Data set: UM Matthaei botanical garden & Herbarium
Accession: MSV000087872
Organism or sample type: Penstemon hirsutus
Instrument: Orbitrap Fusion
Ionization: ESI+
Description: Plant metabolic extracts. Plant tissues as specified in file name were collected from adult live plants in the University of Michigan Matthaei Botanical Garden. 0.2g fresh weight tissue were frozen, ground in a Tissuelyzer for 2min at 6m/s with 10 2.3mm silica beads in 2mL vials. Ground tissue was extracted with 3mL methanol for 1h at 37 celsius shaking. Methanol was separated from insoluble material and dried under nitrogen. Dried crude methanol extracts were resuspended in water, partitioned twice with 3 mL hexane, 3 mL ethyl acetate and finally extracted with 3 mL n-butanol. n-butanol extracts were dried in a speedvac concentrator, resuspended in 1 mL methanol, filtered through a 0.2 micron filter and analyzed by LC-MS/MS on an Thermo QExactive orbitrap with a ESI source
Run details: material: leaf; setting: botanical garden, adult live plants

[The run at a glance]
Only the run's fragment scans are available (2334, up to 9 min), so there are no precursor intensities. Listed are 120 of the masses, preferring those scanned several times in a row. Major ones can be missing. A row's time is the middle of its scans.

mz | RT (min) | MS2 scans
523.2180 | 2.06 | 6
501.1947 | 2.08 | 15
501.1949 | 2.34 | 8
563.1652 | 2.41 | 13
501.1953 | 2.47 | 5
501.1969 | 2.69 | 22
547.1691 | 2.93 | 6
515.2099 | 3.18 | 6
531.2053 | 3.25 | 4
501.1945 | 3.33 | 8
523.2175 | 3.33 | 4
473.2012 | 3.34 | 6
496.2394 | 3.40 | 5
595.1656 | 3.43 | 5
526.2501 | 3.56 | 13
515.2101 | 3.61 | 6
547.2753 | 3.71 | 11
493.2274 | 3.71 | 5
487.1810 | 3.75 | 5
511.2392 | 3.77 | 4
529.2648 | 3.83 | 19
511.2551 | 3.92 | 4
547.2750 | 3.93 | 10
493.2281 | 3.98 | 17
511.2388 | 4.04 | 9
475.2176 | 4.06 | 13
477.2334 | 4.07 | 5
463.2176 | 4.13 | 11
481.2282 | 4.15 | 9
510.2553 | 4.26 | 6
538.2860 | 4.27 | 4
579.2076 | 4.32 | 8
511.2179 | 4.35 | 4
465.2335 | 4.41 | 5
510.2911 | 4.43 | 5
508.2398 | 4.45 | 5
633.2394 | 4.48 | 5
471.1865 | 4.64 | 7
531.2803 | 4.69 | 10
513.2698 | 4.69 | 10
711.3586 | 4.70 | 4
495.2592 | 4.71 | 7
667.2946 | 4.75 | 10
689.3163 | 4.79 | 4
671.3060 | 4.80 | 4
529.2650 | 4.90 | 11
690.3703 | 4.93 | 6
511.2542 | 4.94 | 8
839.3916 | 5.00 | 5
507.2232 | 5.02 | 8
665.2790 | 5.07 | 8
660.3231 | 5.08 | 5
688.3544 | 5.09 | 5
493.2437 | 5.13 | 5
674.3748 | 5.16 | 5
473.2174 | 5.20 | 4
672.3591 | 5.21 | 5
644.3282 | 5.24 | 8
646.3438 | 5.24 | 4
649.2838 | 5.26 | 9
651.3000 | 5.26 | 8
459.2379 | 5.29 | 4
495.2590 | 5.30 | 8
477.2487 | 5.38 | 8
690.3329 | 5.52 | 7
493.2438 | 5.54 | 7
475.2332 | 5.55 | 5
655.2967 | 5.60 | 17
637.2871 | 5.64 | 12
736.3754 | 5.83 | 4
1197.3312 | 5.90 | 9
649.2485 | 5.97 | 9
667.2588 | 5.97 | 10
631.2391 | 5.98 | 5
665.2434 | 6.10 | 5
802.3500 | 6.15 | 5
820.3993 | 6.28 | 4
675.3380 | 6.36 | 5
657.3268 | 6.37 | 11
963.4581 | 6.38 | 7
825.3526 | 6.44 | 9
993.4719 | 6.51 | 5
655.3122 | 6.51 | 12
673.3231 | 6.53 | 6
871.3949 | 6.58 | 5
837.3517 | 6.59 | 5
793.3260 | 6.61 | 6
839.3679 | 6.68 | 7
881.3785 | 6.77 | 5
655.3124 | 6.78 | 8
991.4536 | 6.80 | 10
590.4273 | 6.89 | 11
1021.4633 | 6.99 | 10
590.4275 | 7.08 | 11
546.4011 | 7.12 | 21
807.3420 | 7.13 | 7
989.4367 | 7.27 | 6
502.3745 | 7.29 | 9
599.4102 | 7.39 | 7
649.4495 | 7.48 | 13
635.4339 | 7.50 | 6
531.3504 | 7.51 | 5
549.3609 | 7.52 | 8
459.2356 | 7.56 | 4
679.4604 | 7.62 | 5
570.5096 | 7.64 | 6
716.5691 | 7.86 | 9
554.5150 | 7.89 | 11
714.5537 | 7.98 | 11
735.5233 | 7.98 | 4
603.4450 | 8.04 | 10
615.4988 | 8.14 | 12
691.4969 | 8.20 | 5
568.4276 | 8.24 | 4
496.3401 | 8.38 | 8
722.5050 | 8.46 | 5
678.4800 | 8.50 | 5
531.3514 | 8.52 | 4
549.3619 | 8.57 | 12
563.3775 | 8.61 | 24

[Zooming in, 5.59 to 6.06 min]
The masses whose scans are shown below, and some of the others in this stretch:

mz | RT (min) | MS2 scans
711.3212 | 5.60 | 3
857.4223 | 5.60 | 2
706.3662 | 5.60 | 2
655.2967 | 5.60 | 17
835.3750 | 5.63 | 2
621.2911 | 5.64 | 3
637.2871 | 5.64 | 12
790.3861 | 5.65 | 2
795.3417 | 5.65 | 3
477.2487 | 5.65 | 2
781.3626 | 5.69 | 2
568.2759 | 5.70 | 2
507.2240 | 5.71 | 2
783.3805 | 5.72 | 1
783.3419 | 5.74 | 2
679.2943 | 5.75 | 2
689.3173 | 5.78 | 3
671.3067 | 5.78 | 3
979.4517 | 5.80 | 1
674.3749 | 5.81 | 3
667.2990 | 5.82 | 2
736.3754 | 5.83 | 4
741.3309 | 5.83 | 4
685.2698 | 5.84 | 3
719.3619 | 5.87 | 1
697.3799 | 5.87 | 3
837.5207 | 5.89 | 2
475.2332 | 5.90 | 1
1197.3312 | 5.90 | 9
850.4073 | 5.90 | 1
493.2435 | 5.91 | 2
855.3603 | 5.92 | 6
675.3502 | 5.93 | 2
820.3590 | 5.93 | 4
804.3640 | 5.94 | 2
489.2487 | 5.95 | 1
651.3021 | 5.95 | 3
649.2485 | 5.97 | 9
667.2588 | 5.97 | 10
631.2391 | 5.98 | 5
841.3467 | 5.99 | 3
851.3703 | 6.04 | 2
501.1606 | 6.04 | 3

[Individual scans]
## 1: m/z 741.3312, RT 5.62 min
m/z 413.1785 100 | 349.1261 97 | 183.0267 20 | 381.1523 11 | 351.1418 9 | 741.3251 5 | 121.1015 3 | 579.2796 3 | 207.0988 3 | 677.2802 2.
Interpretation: Ranked ion formulas (unconfirmed): C34H54NaO16+ 0.58. The first would be C34H54O16 as [M+Na]+. If C34H54NaO16+: fragments: 413.1785 C18H30NaO9+, 381.1523 C17H26NaO8+, 351.1418 C16H24NaO7+, 349.1261 C16H22NaO7+, 183.0267 C6H8NaO5+.

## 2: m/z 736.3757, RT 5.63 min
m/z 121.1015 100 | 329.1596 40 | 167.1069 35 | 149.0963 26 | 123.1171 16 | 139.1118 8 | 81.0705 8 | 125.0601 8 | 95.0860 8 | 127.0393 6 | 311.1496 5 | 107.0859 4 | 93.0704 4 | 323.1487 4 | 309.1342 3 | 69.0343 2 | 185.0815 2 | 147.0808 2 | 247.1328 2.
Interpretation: Ion formula probably C34H58NO16+. Confidence 0.56.
Fragment ions:
  81.0705: C6H9+
  93.0704: C7H9+
  95.0860: C7H11+
  107.0859: C8H11+
  123.1171: C9H15+
  125.0601: C7H9O2+
  127.0393: C6H7O3+
  139.1118: C9H15O+
  311.1496: C16H23O6+
  329.1596: C16H25O7+

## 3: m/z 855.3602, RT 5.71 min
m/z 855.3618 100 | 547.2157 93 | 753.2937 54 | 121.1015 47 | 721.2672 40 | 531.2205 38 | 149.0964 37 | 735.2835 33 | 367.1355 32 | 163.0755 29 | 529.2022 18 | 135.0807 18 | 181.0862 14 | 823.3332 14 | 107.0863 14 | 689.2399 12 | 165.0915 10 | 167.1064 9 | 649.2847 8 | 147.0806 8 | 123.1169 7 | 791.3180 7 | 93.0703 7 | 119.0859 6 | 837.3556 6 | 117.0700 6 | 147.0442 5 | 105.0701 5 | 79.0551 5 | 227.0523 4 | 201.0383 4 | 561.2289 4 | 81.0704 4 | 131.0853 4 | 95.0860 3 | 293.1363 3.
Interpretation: Precursor loses CH4O to 823.3332. Low-mass fragments fit 123.1169 C9H15+, 119.0859 C9H11+, 117.0700 C9H9+, 107.0863 C8H11+, 105.0701 C8H9+, 93.0703 C7H9+.

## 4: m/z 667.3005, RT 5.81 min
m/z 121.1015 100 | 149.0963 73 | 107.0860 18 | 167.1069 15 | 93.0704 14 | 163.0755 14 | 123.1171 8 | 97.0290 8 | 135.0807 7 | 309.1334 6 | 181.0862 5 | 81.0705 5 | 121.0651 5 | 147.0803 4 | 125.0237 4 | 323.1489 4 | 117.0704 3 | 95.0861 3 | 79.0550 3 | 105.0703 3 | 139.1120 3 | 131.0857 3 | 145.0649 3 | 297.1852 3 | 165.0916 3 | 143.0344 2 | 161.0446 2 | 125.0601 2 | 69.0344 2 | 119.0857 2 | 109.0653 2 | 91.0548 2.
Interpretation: Low-mass fragments fit 123.1171 C9H15+, 107.0860 C8H11+, 97.0290 C5H5O2+, 93.0704 C7H9+, 81.0705 C6H9+. Ranked ion formulas (unconfirmed): C26H51O19+ 0.37.

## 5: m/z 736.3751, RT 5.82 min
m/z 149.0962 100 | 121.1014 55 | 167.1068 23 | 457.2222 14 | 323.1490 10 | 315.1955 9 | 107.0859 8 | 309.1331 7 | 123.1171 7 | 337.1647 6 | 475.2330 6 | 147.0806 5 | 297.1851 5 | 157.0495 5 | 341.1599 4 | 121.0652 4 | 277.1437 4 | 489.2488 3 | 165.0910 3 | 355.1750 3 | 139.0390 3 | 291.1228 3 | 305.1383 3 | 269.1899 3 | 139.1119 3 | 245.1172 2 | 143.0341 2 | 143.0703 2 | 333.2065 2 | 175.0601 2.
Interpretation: Ion formula probably C34H58NO16+. Confidence 0.56.
Fragment ions:
  107.0859: C8H11+
  123.1171: C9H15+
  157.0495: C7H9O4+
  297.1851: C20H25O2+
  309.1331: C16H21O6+
  315.1955: C20H27O3+
  323.1490: C17H23O6+
  337.1647: C18H25O6+
  341.1599: C17H25O7+

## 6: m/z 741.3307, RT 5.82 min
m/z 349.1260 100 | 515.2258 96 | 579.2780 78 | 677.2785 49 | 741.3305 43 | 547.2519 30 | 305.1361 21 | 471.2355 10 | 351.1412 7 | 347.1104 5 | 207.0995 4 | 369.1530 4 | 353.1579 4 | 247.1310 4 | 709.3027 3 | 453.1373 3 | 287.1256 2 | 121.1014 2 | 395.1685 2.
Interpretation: Precursor loses C6H10O5 to 579.2780. Ranked ion formulas (unconfirmed): C34H54NaO16+ 0.29.

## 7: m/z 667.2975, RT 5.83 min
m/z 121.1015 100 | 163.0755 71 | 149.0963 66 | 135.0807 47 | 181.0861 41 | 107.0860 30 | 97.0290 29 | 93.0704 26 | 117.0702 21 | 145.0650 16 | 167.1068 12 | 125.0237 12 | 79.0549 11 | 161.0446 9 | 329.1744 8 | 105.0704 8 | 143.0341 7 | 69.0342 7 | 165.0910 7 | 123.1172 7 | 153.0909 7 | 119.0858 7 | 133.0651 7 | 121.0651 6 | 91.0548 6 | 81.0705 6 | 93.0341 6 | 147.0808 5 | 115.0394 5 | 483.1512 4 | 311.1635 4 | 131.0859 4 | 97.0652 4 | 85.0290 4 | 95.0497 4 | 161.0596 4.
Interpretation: Low-mass fragments fit 125.0237 C6H5O3+, 123.1172 C9H15+, 121.0651 C8H9O+, 119.0858 C9H11+, 117.0702 C9H9+, 107.0860 C8H11+, 105.0704 C8H9+, 97.0290 C5H5O2+, 93.0704 C7H9+, 93.0341 C6H5O+, 91.0548 C7H7+, 81.0705 C6H9+, 79.0549 C6H7+, 69.0342 C4H5O+. Ranked ion formulas (unconfirmed): C33H47O14+ 0.42.

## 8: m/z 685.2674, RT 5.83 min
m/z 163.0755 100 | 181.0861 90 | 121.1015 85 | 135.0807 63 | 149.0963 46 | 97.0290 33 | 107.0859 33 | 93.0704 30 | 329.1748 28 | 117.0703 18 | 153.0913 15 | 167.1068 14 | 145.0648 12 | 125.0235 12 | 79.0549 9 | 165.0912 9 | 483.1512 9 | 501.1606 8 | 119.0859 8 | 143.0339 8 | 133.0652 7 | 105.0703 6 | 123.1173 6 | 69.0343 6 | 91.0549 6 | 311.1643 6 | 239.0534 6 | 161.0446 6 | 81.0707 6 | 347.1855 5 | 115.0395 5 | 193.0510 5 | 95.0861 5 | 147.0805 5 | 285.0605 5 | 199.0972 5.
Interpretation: C32H45O16+; most likely C32H44O16 as [M+H]+. No structure assigned. Confidence 0.70.
Fragment ions:
  69.0343: C4H5O+
  79.0549: C6H7+
  81.0707: C6H9+
  91.0549: C7H7+
  93.0704: C7H9+
  95.0861: C7H11+
  97.0290: C5H5O2+
  105.0703: C8H9+
  107.0859: C8H11+
  115.0395: C5H7O3+
  117.0703: C9H9+
  119.0859: C9H11+
  123.1173: C9H15+
  125.0235: C6H5O3+
  133.0652: C9H9O+
  143.0339: C6H7O4+
  145.0648: C10H9O+
  153.0913: C9H13O2+
  161.0446: C6H9O5+
  181.0861: C10H13O3+
  199.0972: C10H15O4+
  285.0605: C12H13O8+
  311.1643: C20H23O3+
  329.1748: C20H25O4+
  347.1855: C20H27O5+
  483.1512: C22H27O12+
  501.1606: C22H29O13+

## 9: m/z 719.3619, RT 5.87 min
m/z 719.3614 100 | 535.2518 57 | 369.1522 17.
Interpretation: Ion formula probably C36H56NaO13+. Confidence 0.66.
Fragment ions:
  369.1522: C16H26NaO8+
  719.3614: C36H56NaO13+ precursor
Chance of each structure for C36H56O13 [M+Na]+:
  Periplocin, COC1CC(OC2CCC3(C)C4CCC5(C)C(C6=CC(=O)OC6)CCC5(O)C4CCC3(O)C2)OC(C)C1OC1OC(CO)C(O)C(O)C1O (13%)
  none of these (87%)

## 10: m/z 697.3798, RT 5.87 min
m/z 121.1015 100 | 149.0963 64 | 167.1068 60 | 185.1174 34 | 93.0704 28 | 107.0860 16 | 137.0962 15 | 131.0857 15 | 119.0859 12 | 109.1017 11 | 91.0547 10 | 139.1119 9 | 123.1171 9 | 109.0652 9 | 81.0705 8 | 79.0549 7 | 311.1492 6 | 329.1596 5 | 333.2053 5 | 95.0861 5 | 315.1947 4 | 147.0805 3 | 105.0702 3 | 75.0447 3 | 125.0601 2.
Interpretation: Ion formula probably C36H57O13+. Confidence 0.52.
Fragment ions:
  79.0549: C6H7+
  81.0705: C6H9+
  91.0547: C7H7+
  93.0704: C7H9+
  95.0861: C7H11+
  107.0860: C8H11+
  109.0652: C7H9O+
  109.1017: C8H13+
  119.0859: C9H11+
  123.1171: C9H15+
  131.0857: C10H11+
  137.0962: C9H13O+
  139.1119: C9H15O+
  185.1174: C10H17O3+
  311.1492: C16H23O6+
  329.1596: C16H25O7+
  333.2053: C20H29O4+

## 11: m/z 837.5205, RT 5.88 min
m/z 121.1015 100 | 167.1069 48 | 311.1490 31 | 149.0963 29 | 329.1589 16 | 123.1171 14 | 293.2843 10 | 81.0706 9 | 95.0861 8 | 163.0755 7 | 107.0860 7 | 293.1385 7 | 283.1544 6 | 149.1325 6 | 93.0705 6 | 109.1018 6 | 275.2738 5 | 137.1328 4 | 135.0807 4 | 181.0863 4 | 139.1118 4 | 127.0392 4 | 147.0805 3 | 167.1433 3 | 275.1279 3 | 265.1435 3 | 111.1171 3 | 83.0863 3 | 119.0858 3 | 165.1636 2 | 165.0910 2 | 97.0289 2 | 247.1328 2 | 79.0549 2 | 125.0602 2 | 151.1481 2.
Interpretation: Low-mass fragments fit 149.1325 C11H17+, 123.1171 C9H15+, 109.1018 C8H13+, 107.0860 C8H11+, 95.0861 C7H11+, 93.0705 C7H9+, 81.0706 C6H9+.

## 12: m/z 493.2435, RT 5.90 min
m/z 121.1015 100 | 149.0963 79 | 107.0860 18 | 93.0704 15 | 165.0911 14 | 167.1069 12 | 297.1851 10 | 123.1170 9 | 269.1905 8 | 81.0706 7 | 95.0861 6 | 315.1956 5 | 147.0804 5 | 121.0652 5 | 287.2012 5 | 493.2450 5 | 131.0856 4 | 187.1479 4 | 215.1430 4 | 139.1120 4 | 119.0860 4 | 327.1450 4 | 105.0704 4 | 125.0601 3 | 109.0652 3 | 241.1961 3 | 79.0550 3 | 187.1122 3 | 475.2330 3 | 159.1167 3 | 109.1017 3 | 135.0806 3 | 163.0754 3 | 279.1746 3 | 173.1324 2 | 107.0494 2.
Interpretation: Composition C26H37O9+; not identified further. Confidence 0.99.
Fragment ions:
  81.0706: C6H9+
  93.0704: C7H9+
  95.0861: C7H11+
  107.0860: C8H11+
  121.0652: C8H9O+
  123.1170: C9H15+
  131.0856: C10H11+
  187.1479: C14H19+
  215.1430: C15H19O+
  269.1905: C19H25O+
  287.2012: C19H27O2+
  297.1851: C20H25O2+
  315.1956: C20H27O3+
  493.2450: C26H37O9+ precursor

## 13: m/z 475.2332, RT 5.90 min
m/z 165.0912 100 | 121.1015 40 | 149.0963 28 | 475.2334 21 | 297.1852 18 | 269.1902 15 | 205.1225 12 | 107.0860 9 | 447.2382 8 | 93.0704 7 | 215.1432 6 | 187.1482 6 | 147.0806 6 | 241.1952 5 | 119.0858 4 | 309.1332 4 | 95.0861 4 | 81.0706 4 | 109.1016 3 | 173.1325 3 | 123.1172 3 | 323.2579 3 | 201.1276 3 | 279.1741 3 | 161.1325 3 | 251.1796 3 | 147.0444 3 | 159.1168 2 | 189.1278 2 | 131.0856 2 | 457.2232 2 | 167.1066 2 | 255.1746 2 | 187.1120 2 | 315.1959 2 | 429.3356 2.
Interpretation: Ion formula probably C26H35O8+. Confidence 0.84.
Fragment ions:
  93.0704: C7H9+
  107.0860: C8H11+
  119.0858: C9H11+
  187.1482: C14H19+
  205.1225: C13H17O2+
  215.1432: C15H19O+
  241.1952: C18H25+
  269.1902: C19H25O+
  297.1852: C20H25O2+
  309.1332: C16H21O6+
  447.2382: C25H35O7+
  475.2334: C26H35O8+ precursor

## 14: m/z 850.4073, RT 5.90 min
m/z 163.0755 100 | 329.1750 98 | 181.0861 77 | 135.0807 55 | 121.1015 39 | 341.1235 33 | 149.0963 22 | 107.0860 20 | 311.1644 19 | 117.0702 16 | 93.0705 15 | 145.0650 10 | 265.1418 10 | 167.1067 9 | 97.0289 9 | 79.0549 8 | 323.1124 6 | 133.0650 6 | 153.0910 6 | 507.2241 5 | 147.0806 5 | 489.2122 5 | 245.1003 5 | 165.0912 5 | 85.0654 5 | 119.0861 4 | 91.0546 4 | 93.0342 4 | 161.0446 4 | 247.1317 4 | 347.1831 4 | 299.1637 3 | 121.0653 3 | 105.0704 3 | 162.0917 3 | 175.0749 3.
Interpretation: Low-mass fragments fit 117.0702 C9H9+, 107.0860 C8H11+, 97.0289 C5H5O2+, 93.0705 C7H9+, 79.0549 C6H7+.

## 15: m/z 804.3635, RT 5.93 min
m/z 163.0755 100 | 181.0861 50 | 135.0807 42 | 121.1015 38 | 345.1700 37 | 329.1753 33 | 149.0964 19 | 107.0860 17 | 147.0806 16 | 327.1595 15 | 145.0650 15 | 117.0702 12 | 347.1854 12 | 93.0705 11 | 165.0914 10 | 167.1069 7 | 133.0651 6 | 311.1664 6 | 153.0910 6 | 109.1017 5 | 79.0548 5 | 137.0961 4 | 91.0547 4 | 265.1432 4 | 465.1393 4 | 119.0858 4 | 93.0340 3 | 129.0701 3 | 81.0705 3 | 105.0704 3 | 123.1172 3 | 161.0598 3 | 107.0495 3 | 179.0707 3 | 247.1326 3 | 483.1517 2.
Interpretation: C37H58NO18+; most likely C37H54O18 as [M+NH4]+. No structure assigned. This scan alone may not settle the call. Confidence 0.76.
Fragment ions:
  79.0548: C6H7+
  91.0547: C7H7+
  93.0705: C7H9+
  107.0860: C8H11+
  109.1017: C8H13+
  117.0702: C9H9+
  133.0651: C9H9O+
  137.0961: C9H13O+
  145.0650: C10H9O+
  153.0910: C9H13O2+
  181.0861: C10H13O3+
  265.1432: C15H21O4+
  327.1595: C20H23O4+
  329.1753: C20H25O4+
  345.1700: C20H25O5+
  347.1854: C20H27O5+

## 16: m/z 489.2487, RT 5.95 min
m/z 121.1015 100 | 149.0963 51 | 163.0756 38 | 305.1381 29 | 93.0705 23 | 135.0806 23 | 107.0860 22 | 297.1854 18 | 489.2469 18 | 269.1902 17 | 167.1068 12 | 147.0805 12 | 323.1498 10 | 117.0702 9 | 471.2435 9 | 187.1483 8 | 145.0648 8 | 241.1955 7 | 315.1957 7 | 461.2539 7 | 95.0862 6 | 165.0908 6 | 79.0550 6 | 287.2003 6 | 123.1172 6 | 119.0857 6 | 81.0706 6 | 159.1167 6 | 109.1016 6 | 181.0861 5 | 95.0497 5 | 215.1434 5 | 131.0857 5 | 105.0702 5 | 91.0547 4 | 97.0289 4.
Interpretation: Ranked ion formulas (unconfirmed): C27H37O8+ 0.77. If C27H37O8+: fragment formulas: 461.2539 C26H37O7+, 323.1498 C17H23O6+, 315.1957 C20H27O3+, 305.1381 C17H21O5+, 297.1854 C20H25O2+, 287.2003 C19H27O2+, 269.1902 C19H25O+, 241.1955 C18H25+, 215.1434 C15H19O+, 187.1483 C14H19+, 181.0861 C10H13O3+, 159.1167 C12H15+, 145.0648 C10H9O+, 131.0857 C10H11+, 123.1172 C9H15+, 119.0857 C9H11+, 117.0702 C9H9+, 109.1016 C8H13+, 107.0860 C8H11+, 105.0702 C8H9+, 97.0289 C5H5O2+, 95.0862 C7H11+, 95.0497 C6H7O+, 93.0705 C7H9+, 91.0547 C7H7+, 81.0706 C6H9+, 79.0550 C6H7+.

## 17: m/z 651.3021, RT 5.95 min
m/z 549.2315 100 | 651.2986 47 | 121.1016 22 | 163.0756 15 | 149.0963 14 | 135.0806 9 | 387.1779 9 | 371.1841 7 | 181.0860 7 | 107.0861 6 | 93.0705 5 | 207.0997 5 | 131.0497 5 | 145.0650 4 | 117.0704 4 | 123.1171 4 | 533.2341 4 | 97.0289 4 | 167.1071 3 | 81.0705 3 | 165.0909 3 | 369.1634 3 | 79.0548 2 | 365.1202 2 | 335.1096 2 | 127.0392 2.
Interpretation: Low-mass fragments fit 107.0861 C8H11+, 93.0705 C7H9+.

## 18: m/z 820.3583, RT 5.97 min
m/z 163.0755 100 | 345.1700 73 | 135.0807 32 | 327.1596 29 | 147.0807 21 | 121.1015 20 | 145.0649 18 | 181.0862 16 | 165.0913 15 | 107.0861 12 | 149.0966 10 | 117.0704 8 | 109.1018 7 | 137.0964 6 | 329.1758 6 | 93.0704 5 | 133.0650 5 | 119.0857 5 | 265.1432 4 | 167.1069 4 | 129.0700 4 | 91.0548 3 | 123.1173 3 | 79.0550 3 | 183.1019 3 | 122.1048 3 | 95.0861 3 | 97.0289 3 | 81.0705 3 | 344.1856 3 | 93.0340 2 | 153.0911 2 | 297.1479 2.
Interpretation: Low-mass fragments fit 137.0964 C9H13O+, 117.0704 C9H9+, 109.1018 C8H13+, 107.0861 C8H11+.

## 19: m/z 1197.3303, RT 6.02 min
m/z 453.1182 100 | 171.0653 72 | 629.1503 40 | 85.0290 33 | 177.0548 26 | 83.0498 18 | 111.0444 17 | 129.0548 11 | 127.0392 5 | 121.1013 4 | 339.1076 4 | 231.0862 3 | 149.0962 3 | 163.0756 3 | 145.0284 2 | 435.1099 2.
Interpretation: Low-mass fragments fit 129.0548 C6H9O3+, 127.0392 C6H7O3+, 111.0444 C6H7O2+, 85.0290 C4H5O2+, 83.0498 C5H7O+.

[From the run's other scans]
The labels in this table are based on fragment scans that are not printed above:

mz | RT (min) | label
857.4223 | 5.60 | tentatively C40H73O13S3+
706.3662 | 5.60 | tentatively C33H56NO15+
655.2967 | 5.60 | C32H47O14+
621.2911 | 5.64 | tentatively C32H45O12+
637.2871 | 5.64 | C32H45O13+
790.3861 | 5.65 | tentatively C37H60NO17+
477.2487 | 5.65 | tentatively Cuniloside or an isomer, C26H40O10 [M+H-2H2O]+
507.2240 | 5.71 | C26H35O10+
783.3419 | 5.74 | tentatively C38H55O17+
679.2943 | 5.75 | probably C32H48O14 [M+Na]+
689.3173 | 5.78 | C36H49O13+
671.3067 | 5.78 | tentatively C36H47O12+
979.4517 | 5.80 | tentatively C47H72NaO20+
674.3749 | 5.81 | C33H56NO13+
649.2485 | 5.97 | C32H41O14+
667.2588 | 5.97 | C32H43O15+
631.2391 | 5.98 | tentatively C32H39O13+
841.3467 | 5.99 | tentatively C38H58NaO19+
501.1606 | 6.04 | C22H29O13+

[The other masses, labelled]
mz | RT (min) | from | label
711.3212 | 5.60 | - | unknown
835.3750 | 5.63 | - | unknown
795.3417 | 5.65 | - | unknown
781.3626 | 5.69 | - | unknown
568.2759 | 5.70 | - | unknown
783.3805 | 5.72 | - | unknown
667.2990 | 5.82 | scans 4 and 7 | unknown
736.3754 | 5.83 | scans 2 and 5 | tentatively C34H58NO16+
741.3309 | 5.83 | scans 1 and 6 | unknown
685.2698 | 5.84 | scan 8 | probably C32H44O16 [M+H]+
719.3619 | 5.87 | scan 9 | tentatively C36H56NaO13+
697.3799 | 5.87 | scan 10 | tentatively C36H57O13+
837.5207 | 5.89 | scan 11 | unknown
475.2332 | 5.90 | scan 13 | tentatively C26H35O8+
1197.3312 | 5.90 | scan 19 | unknown
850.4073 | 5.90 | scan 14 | unknown
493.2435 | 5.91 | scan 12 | C26H37O9+
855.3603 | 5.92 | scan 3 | unknown
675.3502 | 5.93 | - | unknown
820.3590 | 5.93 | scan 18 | unknown
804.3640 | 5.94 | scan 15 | probably C37H54O18 [M+NH4]+
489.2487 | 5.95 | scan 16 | unknown
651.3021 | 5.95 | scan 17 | unknown
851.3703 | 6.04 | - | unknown